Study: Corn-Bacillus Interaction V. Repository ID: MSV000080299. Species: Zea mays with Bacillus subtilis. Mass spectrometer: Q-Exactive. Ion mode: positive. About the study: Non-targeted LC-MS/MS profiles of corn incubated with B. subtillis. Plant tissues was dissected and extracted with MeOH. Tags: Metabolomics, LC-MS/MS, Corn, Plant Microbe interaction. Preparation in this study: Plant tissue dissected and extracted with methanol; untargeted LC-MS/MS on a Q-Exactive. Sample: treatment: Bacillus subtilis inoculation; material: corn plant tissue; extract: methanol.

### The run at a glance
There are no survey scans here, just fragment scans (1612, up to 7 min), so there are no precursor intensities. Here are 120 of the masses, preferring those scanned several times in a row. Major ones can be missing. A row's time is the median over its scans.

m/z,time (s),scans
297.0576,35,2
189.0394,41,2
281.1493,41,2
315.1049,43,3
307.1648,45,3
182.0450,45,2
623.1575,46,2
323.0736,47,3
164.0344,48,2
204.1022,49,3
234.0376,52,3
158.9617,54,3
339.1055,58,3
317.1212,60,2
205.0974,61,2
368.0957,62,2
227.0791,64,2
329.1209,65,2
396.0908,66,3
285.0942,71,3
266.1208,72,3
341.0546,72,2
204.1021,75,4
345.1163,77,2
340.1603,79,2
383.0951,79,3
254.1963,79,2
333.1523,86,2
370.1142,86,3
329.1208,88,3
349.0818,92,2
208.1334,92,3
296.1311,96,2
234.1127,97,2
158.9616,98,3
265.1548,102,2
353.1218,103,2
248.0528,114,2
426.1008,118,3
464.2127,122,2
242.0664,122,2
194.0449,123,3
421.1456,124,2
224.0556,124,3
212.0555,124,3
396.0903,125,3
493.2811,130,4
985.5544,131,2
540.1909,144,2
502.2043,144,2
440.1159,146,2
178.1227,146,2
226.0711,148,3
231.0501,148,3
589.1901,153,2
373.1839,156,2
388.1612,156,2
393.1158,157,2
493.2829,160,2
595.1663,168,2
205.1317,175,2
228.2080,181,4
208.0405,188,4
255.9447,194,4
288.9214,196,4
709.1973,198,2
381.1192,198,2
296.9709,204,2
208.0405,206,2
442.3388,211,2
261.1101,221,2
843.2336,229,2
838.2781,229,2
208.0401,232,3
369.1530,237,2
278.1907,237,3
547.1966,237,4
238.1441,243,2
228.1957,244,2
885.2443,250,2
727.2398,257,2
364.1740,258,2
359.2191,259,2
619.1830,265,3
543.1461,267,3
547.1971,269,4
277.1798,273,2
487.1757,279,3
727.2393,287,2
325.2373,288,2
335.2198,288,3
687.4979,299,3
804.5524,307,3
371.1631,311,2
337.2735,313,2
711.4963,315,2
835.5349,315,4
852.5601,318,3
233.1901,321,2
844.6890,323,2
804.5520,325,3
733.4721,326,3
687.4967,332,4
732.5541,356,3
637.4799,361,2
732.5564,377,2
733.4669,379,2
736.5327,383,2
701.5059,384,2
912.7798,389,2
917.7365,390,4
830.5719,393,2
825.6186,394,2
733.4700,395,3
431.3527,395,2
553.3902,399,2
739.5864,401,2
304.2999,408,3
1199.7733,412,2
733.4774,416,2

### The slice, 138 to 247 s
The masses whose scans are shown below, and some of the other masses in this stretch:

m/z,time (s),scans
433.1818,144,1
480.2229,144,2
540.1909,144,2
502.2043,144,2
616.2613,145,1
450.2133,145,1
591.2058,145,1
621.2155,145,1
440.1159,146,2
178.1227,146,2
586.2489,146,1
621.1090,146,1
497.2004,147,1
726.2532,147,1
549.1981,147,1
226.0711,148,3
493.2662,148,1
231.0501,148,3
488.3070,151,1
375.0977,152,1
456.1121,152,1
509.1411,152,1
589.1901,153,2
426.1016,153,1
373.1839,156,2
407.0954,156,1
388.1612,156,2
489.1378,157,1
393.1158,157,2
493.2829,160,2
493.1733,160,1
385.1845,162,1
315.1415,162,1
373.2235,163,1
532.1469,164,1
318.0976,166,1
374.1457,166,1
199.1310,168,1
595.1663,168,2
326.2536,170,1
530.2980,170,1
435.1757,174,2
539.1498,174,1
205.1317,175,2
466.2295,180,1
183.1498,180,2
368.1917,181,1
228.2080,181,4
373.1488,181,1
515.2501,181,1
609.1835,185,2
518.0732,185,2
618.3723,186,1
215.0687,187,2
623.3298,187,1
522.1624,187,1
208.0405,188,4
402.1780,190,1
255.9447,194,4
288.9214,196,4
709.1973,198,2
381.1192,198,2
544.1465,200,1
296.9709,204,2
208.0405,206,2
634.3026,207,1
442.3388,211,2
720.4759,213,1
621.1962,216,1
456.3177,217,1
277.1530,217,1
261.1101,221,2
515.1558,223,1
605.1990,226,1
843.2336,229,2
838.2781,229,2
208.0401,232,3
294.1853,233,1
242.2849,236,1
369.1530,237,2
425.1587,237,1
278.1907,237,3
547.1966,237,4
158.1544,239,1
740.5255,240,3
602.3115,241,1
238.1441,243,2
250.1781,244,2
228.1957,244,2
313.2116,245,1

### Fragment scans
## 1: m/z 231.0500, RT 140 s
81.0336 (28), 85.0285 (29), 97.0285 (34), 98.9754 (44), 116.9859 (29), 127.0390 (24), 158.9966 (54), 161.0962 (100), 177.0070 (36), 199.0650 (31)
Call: Ion formula C9H11O7+; adduct and structure open. This scan alone may not settle the call. Much of the strong signal is not assigned to this ion.

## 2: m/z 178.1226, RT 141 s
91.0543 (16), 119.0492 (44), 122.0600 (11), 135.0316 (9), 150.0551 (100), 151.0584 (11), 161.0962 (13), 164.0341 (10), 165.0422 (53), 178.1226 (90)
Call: Likely formula C11H15NO ([M+H]+, ion C11H16NO+).

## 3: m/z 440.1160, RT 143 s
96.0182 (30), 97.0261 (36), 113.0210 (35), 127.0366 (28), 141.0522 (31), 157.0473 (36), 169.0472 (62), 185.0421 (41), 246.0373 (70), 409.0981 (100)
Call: Likely formula C17H23NO11 ([M+Na]+, ion C17H23NNaO11+). Estimated probability 0.78.
Structure candidates for C17H23NO11 [M+Na]+, most likely first: HDM2BOA-glucoside, COc1ccc2c(c1OC)OC(OC1OC(CO)C(O)C(O)C1O)C(=O)N2OC 0.44; not listed 0.56
Annotated peaks: 409.0981 C16H20NNaO10+•; 246.0373 C10H9NNaO5+; 185.0421 C6H10NaO5+; 169.0472 C6H10NaO4+; 157.0473 C5H10NaO4+; 141.0522 C5H10NaO3+; 127.0366 C4H8NaO3+; 113.0210 C3H6NaO3+; 97.0261 C3H6NaO2+

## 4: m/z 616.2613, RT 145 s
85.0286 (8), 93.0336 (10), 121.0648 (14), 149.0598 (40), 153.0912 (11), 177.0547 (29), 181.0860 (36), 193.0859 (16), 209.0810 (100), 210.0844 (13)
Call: Tentatively COc1cc(C(O)C(COC2OC(CO)C(O)C(O)C2O)Oc2c(OC)cc(C=CCO)cc2OC)cc(OC)c1O or a related isomer (C28H38O14, [M+NH4]+). Estimated probability 0.52.
Structure candidates for C28H38O14 [M+NH4]+, most likely first: COc1cc(C(O)C(COC2OC(CO)C(O)C(O)C2O)Oc2c(OC)cc(C=CCO)cc2OC)cc(OC)c1O 0.07; COc1cc(C=CCO)cc(OC)c1OC(CO)C(O)c1cc(OC)c(OC2OC(CO)C(O)C(O)C2O)c(OC)c1 0.04; COc1cc(C(O)C(COC2C(O)OC(CO)C(O)C2O)Oc2c(OC)cc(C=CCO)cc2OC)cc(OC)c1O 0.03; not listed 0.86
Annotated peaks: 209.0810 C11H13O4+; 193.0859 C11H13O3+; 181.0860 C10H13O3+; 177.0547 C10H9O3+; 153.0912 C9H13O2+; 149.0598 C9H9O2+; 121.0648 C8H9O+; 93.0336 C6H5O+; 85.0286 C4H5O2+

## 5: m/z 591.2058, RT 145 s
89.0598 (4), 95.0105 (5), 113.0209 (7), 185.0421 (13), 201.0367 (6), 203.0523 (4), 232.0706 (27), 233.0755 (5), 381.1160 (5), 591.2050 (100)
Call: Likely formula C27H36O13 ([M+Na]+, ion C27H36NaO13+). Estimated probability 0.99.
Structure candidates for C27H36O13 [M+Na]+, most likely first: Citrusin B, COc1cc(C(O)C(CO)Oc2c(OC)cc(C=CCO)cc2OC)ccc1OC1OC(CO)C(O)C(O)C1O 0.06; COc1cc(C(O)C(COC2OC(CO)C(O)C(O)C2O)Oc2c(OC)cc(C=CCO)cc2OC)ccc1O 0.05; Guaiacylglycerol beta-sinapyl ether 7-O-glucoside, COc1cc(C(OC2OC(CO)C(O)C(O)C2O)C(CO)Oc2c(OC)cc(C=CCO)cc2OC)ccc1O 0.05; not listed 0.84
Annotated peaks: 591.2050 C27H36NaO13+ precursor; 232.0706 C11H13NaO4+•; 203.0523 C6H12NaO6+; 201.0367 C6H10NaO6+; 185.0421 C6H10NaO5+; 113.0209 C3H6NaO3+; 95.0105 C3H4NaO2+; 89.0598 C4H9O2+

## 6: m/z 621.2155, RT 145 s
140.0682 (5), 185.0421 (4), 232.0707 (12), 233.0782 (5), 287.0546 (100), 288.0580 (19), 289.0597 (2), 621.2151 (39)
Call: Comes out with scan 4, and the two masses fit one molecule, C28H38O14, as [M+NH4]+ there and [M+Na]+ here. So this ion is probably C28H38NaO14+.
Structure candidates for C28H38O14 [M+Na]+, most likely first: COc1cc(C(O)C(COC2OC(CO)C(O)C(O)C2O)Oc2c(OC)cc(CC=CO)cc2OC)cc(OC)c1O 0.10; COc1cc(C(OC2OC(CO)C(O)C(O)C2O)C(CO)Oc2c(OC)cc(C=CCO)cc2OC)cc(OC)c1O 0.09; COc1cc(C=CCO)cc(OC)c1OC(CO)C(O)c1cc(OC)c(OC2OC(CO)C(O)C(O)C2O)c(OC)c1 0.04; not listed 0.77
Annotated peaks: 621.2151 C28H38NaO14+ precursor; 287.0546 C15H11O6+; 233.0782 C11H14NaO4+; 232.0707 C11H13NaO4+•; 185.0421 C6H10NaO5+

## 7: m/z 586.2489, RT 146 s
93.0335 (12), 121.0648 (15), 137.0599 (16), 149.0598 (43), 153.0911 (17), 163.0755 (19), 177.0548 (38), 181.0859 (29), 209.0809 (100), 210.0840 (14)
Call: Elutes with scan 5, and the two masses fit one molecule, C27H36O13, as [M+Na]+ there and [M+NH4]+ here. Tentatively Citrusin B, COc1cc(C(O)C(CO)Oc2c(OC)cc(C=CCO)cc2OC)ccc1OC1OC(CO)C(O)C(O)C1O or a related isomer (C27H36O13, [M+NH4]+). Estimated probability 0.52.
Structure candidates for C27H36O13 [M+NH4]+, most likely first: Citrusin B, COc1cc(C(O)C(CO)Oc2c(OC)cc(C=CCO)cc2OC)ccc1OC1OC(CO)C(O)C(O)C1O 0.30; Guaiacylglycerol beta-sinapyl ether 7-O-glucoside, COc1cc(C(OC2OC(CO)C(O)C(O)C2O)C(CO)Oc2c(OC)cc(C=CCO)cc2OC)ccc1O 0.11; COc1cc(C(O)C(CO)Oc2c(OC)cc(C=CCOC3OC(CO)C(O)C(O)C3O)cc2OC)ccc1O 0.03; not listed 0.56
Annotated peaks: 209.0809 C11H13O4+; 181.0859 C10H13O3+; 177.0548 C10H9O3+; 163.0755 C10H11O2+; 153.0911 C9H13O2+; 149.0598 C9H9O2+; 137.0599 C8H9O2+; 121.0648 C8H9O+; 93.0335 C6H5O+

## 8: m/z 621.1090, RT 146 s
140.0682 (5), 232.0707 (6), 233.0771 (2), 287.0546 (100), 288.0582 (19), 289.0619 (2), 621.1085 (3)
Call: Likely formula C27H25O17 ([M]+, ion C27H25O17+). Estimated probability 0.82. Likely class: Flavonoids.
Structure candidates for C27H25O17 [M]+, most likely first: Cyanidin 3-(3'',6''-dimalonylglucoside), O=C(O)CC(=O)OCC1OC(Oc2cc3c(O)cc(O)cc3[o+]c2-c2ccc(O)c(O)c2)C(O)C(OC(=O)CC(=O)O)C1O 0.09; O=C(O)CC(=O)OC1OC(CO)C(Oc2cc3c(O)cc(O)cc3[o+]c2-c2ccc(O)c(O)c2)C(O)C1OC(=O)CC(=O)O 0.07; not listed 0.84
Annotated peaks: 621.1085 C27H25O17+ precursor; 287.0546 C15H11O6+

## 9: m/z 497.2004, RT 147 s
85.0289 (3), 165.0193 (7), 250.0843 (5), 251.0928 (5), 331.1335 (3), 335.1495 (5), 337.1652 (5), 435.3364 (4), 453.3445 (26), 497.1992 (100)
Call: Small ions: 85.0289 C4H5O2+.

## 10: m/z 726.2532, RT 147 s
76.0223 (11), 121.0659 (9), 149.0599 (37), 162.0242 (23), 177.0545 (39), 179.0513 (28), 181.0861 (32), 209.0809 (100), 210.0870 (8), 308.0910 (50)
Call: Best ion formula, uncertain: C32H44N3O14S+. Estimated probability 0.84. Likely class: Carboxylic acids and derivatives.
Structure candidates for C32H43N3O14S [M+H]+, most likely first: COc1cc(C(SCC(NC(=O)CCC(N)C(=O)O)C(=O)NCC(=O)O)C(CO)Oc2c(OC)cc(C=CCO)cc2OC)cc(OC)c1O (in silico) 0.12; not listed 0.88
Annotated peaks: 209.0809 C11H13O4+; 181.0861 C10H13O3+; 179.0513 C8H9N3S+•; 177.0545 C10H9O3+; 162.0242 C8H6N2S+•; 149.0599 C9H9O2+; 76.0223 C2H6NS+

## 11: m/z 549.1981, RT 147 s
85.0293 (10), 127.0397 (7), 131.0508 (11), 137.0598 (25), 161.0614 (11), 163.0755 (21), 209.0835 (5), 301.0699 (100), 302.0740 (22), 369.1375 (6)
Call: Small ions: 127.0397 C6H7O3+, 85.0293 C4H5O2+.

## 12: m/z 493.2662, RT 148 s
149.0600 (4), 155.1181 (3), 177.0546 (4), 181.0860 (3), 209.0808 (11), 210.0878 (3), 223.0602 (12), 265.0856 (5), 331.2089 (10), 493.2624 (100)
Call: Small ions: 155.1181 C8H15N2O+.

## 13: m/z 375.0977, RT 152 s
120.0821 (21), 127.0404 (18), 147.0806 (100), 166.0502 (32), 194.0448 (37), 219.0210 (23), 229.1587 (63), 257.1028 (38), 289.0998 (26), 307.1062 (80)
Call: No confident match or formula.

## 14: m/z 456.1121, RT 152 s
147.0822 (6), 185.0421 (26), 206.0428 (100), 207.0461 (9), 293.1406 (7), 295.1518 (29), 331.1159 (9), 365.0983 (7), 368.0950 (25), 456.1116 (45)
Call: Ion formula C17H23NNaO12+; adduct and structure open. This ion alone may not settle the call. Estimated probability 0.95.
Annotated peaks: 456.1116 C17H23NNaO12+ precursor; 368.0950 C14H19NNaO9+ (C3H4O3 lost); 331.1159 C16H20NaO6+; 206.0428 C8H9NNaO4+; 185.0421 C6H10NaO5+

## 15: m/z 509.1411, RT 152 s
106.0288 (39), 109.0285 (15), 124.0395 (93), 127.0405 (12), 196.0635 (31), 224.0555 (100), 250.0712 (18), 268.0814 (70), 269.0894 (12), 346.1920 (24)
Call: No confident match or formula.

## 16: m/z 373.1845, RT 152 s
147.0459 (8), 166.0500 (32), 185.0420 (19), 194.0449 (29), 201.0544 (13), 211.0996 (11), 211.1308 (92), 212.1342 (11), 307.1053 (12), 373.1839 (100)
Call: Best ion formula, uncertain: C16H30NaO8+. Estimated probability 0.76.
Annotated peaks: 373.1839 C16H30NaO8+ precursor; 211.1308 C10H20NaO3+; 185.0420 C6H10NaO5+

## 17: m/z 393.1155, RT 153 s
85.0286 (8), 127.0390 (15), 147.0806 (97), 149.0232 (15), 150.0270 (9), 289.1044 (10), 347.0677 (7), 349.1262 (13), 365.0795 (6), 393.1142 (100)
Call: Likely formula C17H22O9 ([M+Na]+, ion C17H22NaO9+). Estimated probability 0.92. Likely class: Organooxygen compounds. This ion alone may not settle the call.
Annotated peaks: 393.1142 C17H22NaO9+ precursor; 349.1262 C16H22NaO7+ (CO2 lost); 289.1044 C14H18NaO5+; 149.0232 C8H5O3+; 147.0806 C10H11O+; 127.0390 C6H7O3+; 85.0286 C4H5O2+

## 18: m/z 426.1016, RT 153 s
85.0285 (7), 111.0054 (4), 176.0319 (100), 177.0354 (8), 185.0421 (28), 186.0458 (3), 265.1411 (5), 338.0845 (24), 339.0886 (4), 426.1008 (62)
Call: Likely formula C16H21NO11 ([M+Na]+, ion C16H21NNaO11+). Estimated probability 0.82.
Annotated peaks: 426.1008 C16H21NNaO11+ precursor; 338.0845 C13H17NNaO8+ (C3H4O3 lost); 185.0421 C6H10NaO5+; 176.0319 C7H7NNaO3+; 111.0054 C3H4NaO3+; 85.0285 C4H5O2+

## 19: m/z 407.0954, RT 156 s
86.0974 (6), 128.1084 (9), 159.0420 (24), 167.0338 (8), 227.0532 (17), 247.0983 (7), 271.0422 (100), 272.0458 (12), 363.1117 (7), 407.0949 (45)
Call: Likely formula C17H20O10 ([M+Na]+, ion C17H20NaO10+). Estimated probability 0.97.
Annotated peaks: 407.0949 C17H20NaO10+ precursor; 271.0422 C9H12NaO8+; 227.0532 C8H12NaO6+; 167.0338 C8H7O4+; 159.0420 C8H8NaO2+

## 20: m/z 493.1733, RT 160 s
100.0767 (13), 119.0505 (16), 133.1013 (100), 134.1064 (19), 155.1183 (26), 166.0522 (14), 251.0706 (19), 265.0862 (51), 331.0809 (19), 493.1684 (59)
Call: Small ions: 155.1183 C8H15N2O+, 133.1013 C10H13+, 100.0767 C5H10NO+.

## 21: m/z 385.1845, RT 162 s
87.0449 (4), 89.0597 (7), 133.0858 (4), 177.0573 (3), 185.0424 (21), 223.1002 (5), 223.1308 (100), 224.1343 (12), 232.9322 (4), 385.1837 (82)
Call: Likely formula C17H30O8 ([M+Na]+, ion C17H30NaO8+). Estimated probability 0.98. Likely class: Fatty Acyls.
Annotated peaks: 385.1837 C17H30NaO8+ precursor; 223.1308 C11H20NaO3+; 185.0424 C6H10NaO5+; 133.0858 C6H13O3+; 89.0597 C4H9O2+

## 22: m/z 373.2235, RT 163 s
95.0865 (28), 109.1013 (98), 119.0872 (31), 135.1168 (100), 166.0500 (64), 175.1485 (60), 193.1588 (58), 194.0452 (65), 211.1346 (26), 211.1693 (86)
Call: Best ion formula, uncertain: C19H33O7+. Estimated probability 0.63.
Annotated peaks: 211.1693 C13H23O2+; 193.1588 C13H21O+; 175.1485 C13H19+; 135.1168 C10H15+; 109.1013 C8H13+; 95.0865 C7H11+

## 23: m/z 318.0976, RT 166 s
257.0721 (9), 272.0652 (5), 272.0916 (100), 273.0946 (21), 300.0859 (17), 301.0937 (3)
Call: Likely formula C16H15NO6 ([M+H]+, ion C16H16NO6+). Estimated probability 0.97.
Annotated peaks: 300.0859 C16H14NO5+ (H2O lost); 272.0916 C15H14NO4+ (CH2O2 lost)

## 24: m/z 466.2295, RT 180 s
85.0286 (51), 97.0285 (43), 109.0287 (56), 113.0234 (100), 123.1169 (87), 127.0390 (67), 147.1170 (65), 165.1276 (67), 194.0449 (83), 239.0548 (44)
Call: Ion formula C20H36NO11+; adduct and structure open. Estimated probability 1.00.
Annotated peaks: 239.0548 C11H11O6+; 194.0449 C9H8NO4+; 165.1276 C11H17O+; 147.1170 C11H15+; 127.0390 C6H7O3+; 123.1169 C9H15+; 113.0234 C5H5O3+; 109.0287 C6H5O2+; 97.0285 C5H5O2+; 85.0286 C4H5O2+

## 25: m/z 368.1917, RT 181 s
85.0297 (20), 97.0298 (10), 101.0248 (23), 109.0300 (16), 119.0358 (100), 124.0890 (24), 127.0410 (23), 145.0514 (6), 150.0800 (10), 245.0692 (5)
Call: Ion formula C15H30NO9+; adduct and structure open. Estimated probability 0.98. Likely class: Fatty Acyls. This scan alone may not settle the call.

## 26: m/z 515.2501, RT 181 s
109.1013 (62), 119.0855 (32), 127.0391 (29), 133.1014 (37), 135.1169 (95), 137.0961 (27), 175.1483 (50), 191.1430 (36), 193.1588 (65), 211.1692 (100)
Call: Ion formula C25H39O11+; adduct and structure open. Estimated probability 0.99.
Annotated peaks: 211.1692 C13H23O2+; 193.1588 C13H21O+; 191.1430 C13H19O+; 175.1483 C13H19+; 137.0961 C9H13O+; 135.1169 C10H15+; 133.1014 C10H13+; 127.0391 C6H7O3+; 119.0855 C9H11+; 109.1013 C8H13+

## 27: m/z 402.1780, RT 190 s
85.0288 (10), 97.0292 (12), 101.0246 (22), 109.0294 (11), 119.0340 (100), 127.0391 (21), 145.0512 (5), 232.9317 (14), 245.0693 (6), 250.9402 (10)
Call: Likely formula C18H24O9 ([M+NH4]+, ion C18H28NO9+). Estimated probability 0.99.
Structure candidates for C18H24O9 [M+NH4]+, most likely first: COC(=O)CC(=O)OCC1OC(OCCc2ccccc2)C(O)C(O)C1O (in silico) 0.19; not listed 0.81
Annotated peaks: 127.0391 C6H7O3+; 119.0340 C4H7O4+; 109.0294 C6H5O2+; 97.0292 C5H5O2+; 85.0288 C4H5O2+

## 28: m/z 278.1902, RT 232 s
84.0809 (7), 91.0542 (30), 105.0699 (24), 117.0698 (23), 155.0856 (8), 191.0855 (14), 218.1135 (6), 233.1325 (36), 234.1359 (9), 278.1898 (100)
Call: Ion formula C20H24N+; adduct and structure open. Estimated probability 1.00. Likely class: Dibenzocycloheptenes.
Annotated peaks: 278.1898 C20H24N+ precursor; 233.1325 C18H17+ (C2H7N lost); 191.0855 C15H11+ (C5H13N lost); 155.0856 C12H11+; 117.0698 C9H9+; 105.0699 C8H9+; 91.0542 C7H7+; 84.0809 C5H10N+

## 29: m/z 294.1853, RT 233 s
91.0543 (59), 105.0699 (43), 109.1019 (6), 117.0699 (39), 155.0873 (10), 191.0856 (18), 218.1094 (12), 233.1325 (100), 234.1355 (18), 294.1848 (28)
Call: Ion formula C20H24NO+; adduct and structure open. Estimated probability 1.00.
Annotated peaks: 294.1848 C20H24NO+ precursor; 233.1325 C18H17+ (C2H7NO lost); 218.1094 C17H14+•; 191.0856 C15H11+; 117.0699 C9H9+; 109.1019 C8H13+; 105.0699 C8H9+; 91.0543 C7H7+

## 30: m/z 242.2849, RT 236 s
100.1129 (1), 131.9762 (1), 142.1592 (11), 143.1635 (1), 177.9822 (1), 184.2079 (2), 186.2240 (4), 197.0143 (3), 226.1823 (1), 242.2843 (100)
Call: Best structure, with high confidence: Tetrabutylammonium, CCCC[N+](CCCC)(CCCC)CCCC (C16H36N, [M]+). Estimated probability 0.93.
Structure candidates for C16H36N [M]+, most likely first: Tetrabutylammonium, CCCC[N+](CCCC)(CCCC)CCCC 0.93; not listed 0.07
Annotated peaks: 242.2843 C16H36N+ precursor; 142.1592 C9H20N+; 100.1129 C6H14N+

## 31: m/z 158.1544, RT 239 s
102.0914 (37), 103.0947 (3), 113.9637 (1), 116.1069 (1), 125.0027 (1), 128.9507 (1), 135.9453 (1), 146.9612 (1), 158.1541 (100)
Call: Likely formula C9H19NO ([M+H]+, ion C9H20NO+). Estimated probability 0.96.
Annotated peaks: 158.1541 C9H20NO+ precursor; 102.0914 C5H12NO+ (C4H8 lost)

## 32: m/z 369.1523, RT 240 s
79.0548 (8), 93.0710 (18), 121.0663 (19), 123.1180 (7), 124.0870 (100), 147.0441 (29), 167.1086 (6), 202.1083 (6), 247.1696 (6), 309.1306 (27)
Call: Best ion formula, uncertain: C16H26NaO8+. This scan alone may not settle the call.

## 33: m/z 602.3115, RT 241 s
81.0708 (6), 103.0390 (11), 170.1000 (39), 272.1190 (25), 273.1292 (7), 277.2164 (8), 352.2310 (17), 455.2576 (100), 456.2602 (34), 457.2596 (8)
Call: Best ion formula, uncertain: C28H48N3O9S+. This ion alone may not settle the call. Estimated probability 0.53.
Annotated peaks: 455.2576 C23H39N2O5S+; 277.2164 C18H29O2+; 272.1190 C18H14N3+; 170.1000 C9H16NS+; 103.0390 C4H7O3+; 81.0708 C6H9+

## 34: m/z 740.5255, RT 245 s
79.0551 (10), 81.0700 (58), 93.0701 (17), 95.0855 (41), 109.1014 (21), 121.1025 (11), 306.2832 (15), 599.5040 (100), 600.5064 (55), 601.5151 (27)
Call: PE 36:4, C41H74NO8P, [M+H]+; phosphatidylethanolamine by its class-specific fragments.
Annotated peaks: 599.5040 C39H67O4+; 109.1014 C8H13+; 95.0855 C7H11+; 93.0701 C7H9+; 81.0700 C6H9+; 79.0551 C6H7+

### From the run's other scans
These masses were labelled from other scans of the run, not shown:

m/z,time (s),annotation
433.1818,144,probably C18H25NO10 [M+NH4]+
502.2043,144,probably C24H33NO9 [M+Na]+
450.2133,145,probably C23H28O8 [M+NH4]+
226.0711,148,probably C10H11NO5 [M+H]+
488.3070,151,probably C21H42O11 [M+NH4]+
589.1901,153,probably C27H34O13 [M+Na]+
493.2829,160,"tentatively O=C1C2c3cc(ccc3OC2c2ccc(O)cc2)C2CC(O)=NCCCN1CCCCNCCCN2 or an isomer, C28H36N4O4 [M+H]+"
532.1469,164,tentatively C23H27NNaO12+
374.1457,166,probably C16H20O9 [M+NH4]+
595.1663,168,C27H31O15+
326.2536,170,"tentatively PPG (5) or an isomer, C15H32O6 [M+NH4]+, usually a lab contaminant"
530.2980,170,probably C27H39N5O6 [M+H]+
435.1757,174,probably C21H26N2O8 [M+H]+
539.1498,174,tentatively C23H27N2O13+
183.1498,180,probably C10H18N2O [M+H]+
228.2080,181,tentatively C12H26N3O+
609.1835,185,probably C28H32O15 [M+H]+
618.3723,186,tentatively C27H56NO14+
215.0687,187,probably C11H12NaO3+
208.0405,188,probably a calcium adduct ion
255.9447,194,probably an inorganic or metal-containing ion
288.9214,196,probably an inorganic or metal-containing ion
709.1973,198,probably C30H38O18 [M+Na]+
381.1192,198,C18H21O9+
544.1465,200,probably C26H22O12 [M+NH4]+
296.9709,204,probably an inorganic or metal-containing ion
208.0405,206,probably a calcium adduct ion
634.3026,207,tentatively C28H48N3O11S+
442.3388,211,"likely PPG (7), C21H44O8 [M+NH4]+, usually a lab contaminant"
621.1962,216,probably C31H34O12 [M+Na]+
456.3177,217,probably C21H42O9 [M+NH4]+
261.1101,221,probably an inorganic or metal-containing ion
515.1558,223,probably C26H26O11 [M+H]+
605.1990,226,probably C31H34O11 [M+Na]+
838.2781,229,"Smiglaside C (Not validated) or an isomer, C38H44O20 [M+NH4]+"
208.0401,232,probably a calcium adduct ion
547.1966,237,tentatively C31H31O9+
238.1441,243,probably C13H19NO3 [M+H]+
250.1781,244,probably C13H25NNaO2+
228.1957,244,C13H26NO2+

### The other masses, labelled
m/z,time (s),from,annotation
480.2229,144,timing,probably [M+H]+ of the molecule that gives 502.2043 (C24H33NO9)
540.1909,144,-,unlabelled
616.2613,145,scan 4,"tentatively COc1cc(C(O)C(COC2OC(CO)C(O)C(O)C2O)Oc2c(OC)cc(C=CCO)cc2OC)cc(OC)c1O or an isomer, C28H38O14 [M+NH4]+"
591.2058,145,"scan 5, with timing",probably [M+Na]+ of the molecule that gives 586.2489 (tentatively Citrusin B or an isomer)
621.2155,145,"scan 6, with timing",probably [M+Na]+ of the molecule that gives 616.2613 (C28H38O14)
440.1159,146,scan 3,probably C17H23NO11 [M+Na]+
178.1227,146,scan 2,probably C11H15NO [M+H]+
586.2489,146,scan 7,"tentatively Citrusin B or an isomer, C27H36O13 [M+NH4]+"
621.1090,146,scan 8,probably C27H25O17 [M]+
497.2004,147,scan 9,unlabelled
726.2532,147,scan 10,tentatively C32H44N3O14S+
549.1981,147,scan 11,unlabelled
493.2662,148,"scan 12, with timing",probably [M+Na]+ of the molecule that gives 488.3070 (C21H42O11)
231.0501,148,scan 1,probably C9H11O7+ (the spectrum may be mixed)
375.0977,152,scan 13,unlabelled
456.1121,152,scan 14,probably C17H23NNaO12+
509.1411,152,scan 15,unlabelled
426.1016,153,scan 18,probably C16H21NO11 [M+Na]+
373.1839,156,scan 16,tentatively C16H30NaO8+
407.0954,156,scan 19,probably C17H20O10 [M+Na]+
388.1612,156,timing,probably [M+NH4]+ of the molecule that gives 393.1158 (C17H22O9)
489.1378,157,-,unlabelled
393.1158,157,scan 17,probably C17H22O9 [M+Na]+
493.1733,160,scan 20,unlabelled
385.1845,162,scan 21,probably C17H30O8 [M+Na]+
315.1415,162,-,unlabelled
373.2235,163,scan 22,tentatively C19H33O7+
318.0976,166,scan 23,probably C16H15NO6 [M+H]+
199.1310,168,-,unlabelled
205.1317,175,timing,probably [M+Na]+ of the molecule that gives 183.1498 (C10H18N2O)
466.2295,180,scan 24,C20H36NO11+
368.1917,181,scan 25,probably C15H30NO9+
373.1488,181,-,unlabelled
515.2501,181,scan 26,C25H39O11+
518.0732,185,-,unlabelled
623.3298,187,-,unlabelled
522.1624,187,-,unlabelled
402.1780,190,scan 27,probably C18H24O9 [M+NH4]+
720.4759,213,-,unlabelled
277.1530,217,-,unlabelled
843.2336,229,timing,probably [M+Na]+ of the molecule that gives 838.2781 (Smiglaside C (Not validated) or an isomer)
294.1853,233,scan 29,C20H24NO+
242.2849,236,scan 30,"Tetrabutylammonium, C16H36N [M]+, usually a lab contaminant"
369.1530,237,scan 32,tentatively C16H26NaO8+
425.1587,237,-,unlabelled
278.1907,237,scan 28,C20H24N+
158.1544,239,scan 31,probably C9H19NO [M+H]+
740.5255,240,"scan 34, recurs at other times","PE 36:4, C41H74NO8P [M+H]+ (perhaps background, or a peak's tail)"
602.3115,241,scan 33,tentatively C28H48N3O9S+
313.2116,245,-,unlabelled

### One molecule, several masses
- At 144 s, 2 masses probably come from one molecule, C24H33NO9: 502.2043 [M+Na]+ and 480.2229 [M+H]+.
- At 145 s, 2 masses probably come from one molecule, tentatively COc1cc(C(O)C(COC2OC(CO)C(O)C(O)C2O)Oc2c(OC)cc(C=CCO)cc2OC)cc(OC)c1O or an isomer (C28H38O14): 616.2613 [M+NH4]+ and 621.2155 [M+Na]+.
- At 146 s, 2 masses probably come from one molecule, tentatively Citrusin B or an isomer (C27H36O13): 586.2489 [M+NH4]+ and 591.2058 [M+Na]+.
- At 151 s, 2 masses probably come from one molecule, C21H42O11: 488.3070 [M+NH4]+ and 493.2662 [M+Na]+.
- At 157 s, 2 masses probably come from one molecule, C17H22O9: 393.1158 [M+Na]+ and 388.1612 [M+NH4]+.
- At 180 s, 2 masses probably come from one molecule, C10H18N2O: 183.1498 [M+H]+ and 205.1317 [M+Na]+.
- At 229 s, 2 masses probably come from one molecule, Smiglaside C (Not validated) or an isomer (C38H44O20): 838.2781 [M+NH4]+ and 843.2336 [M+Na]+.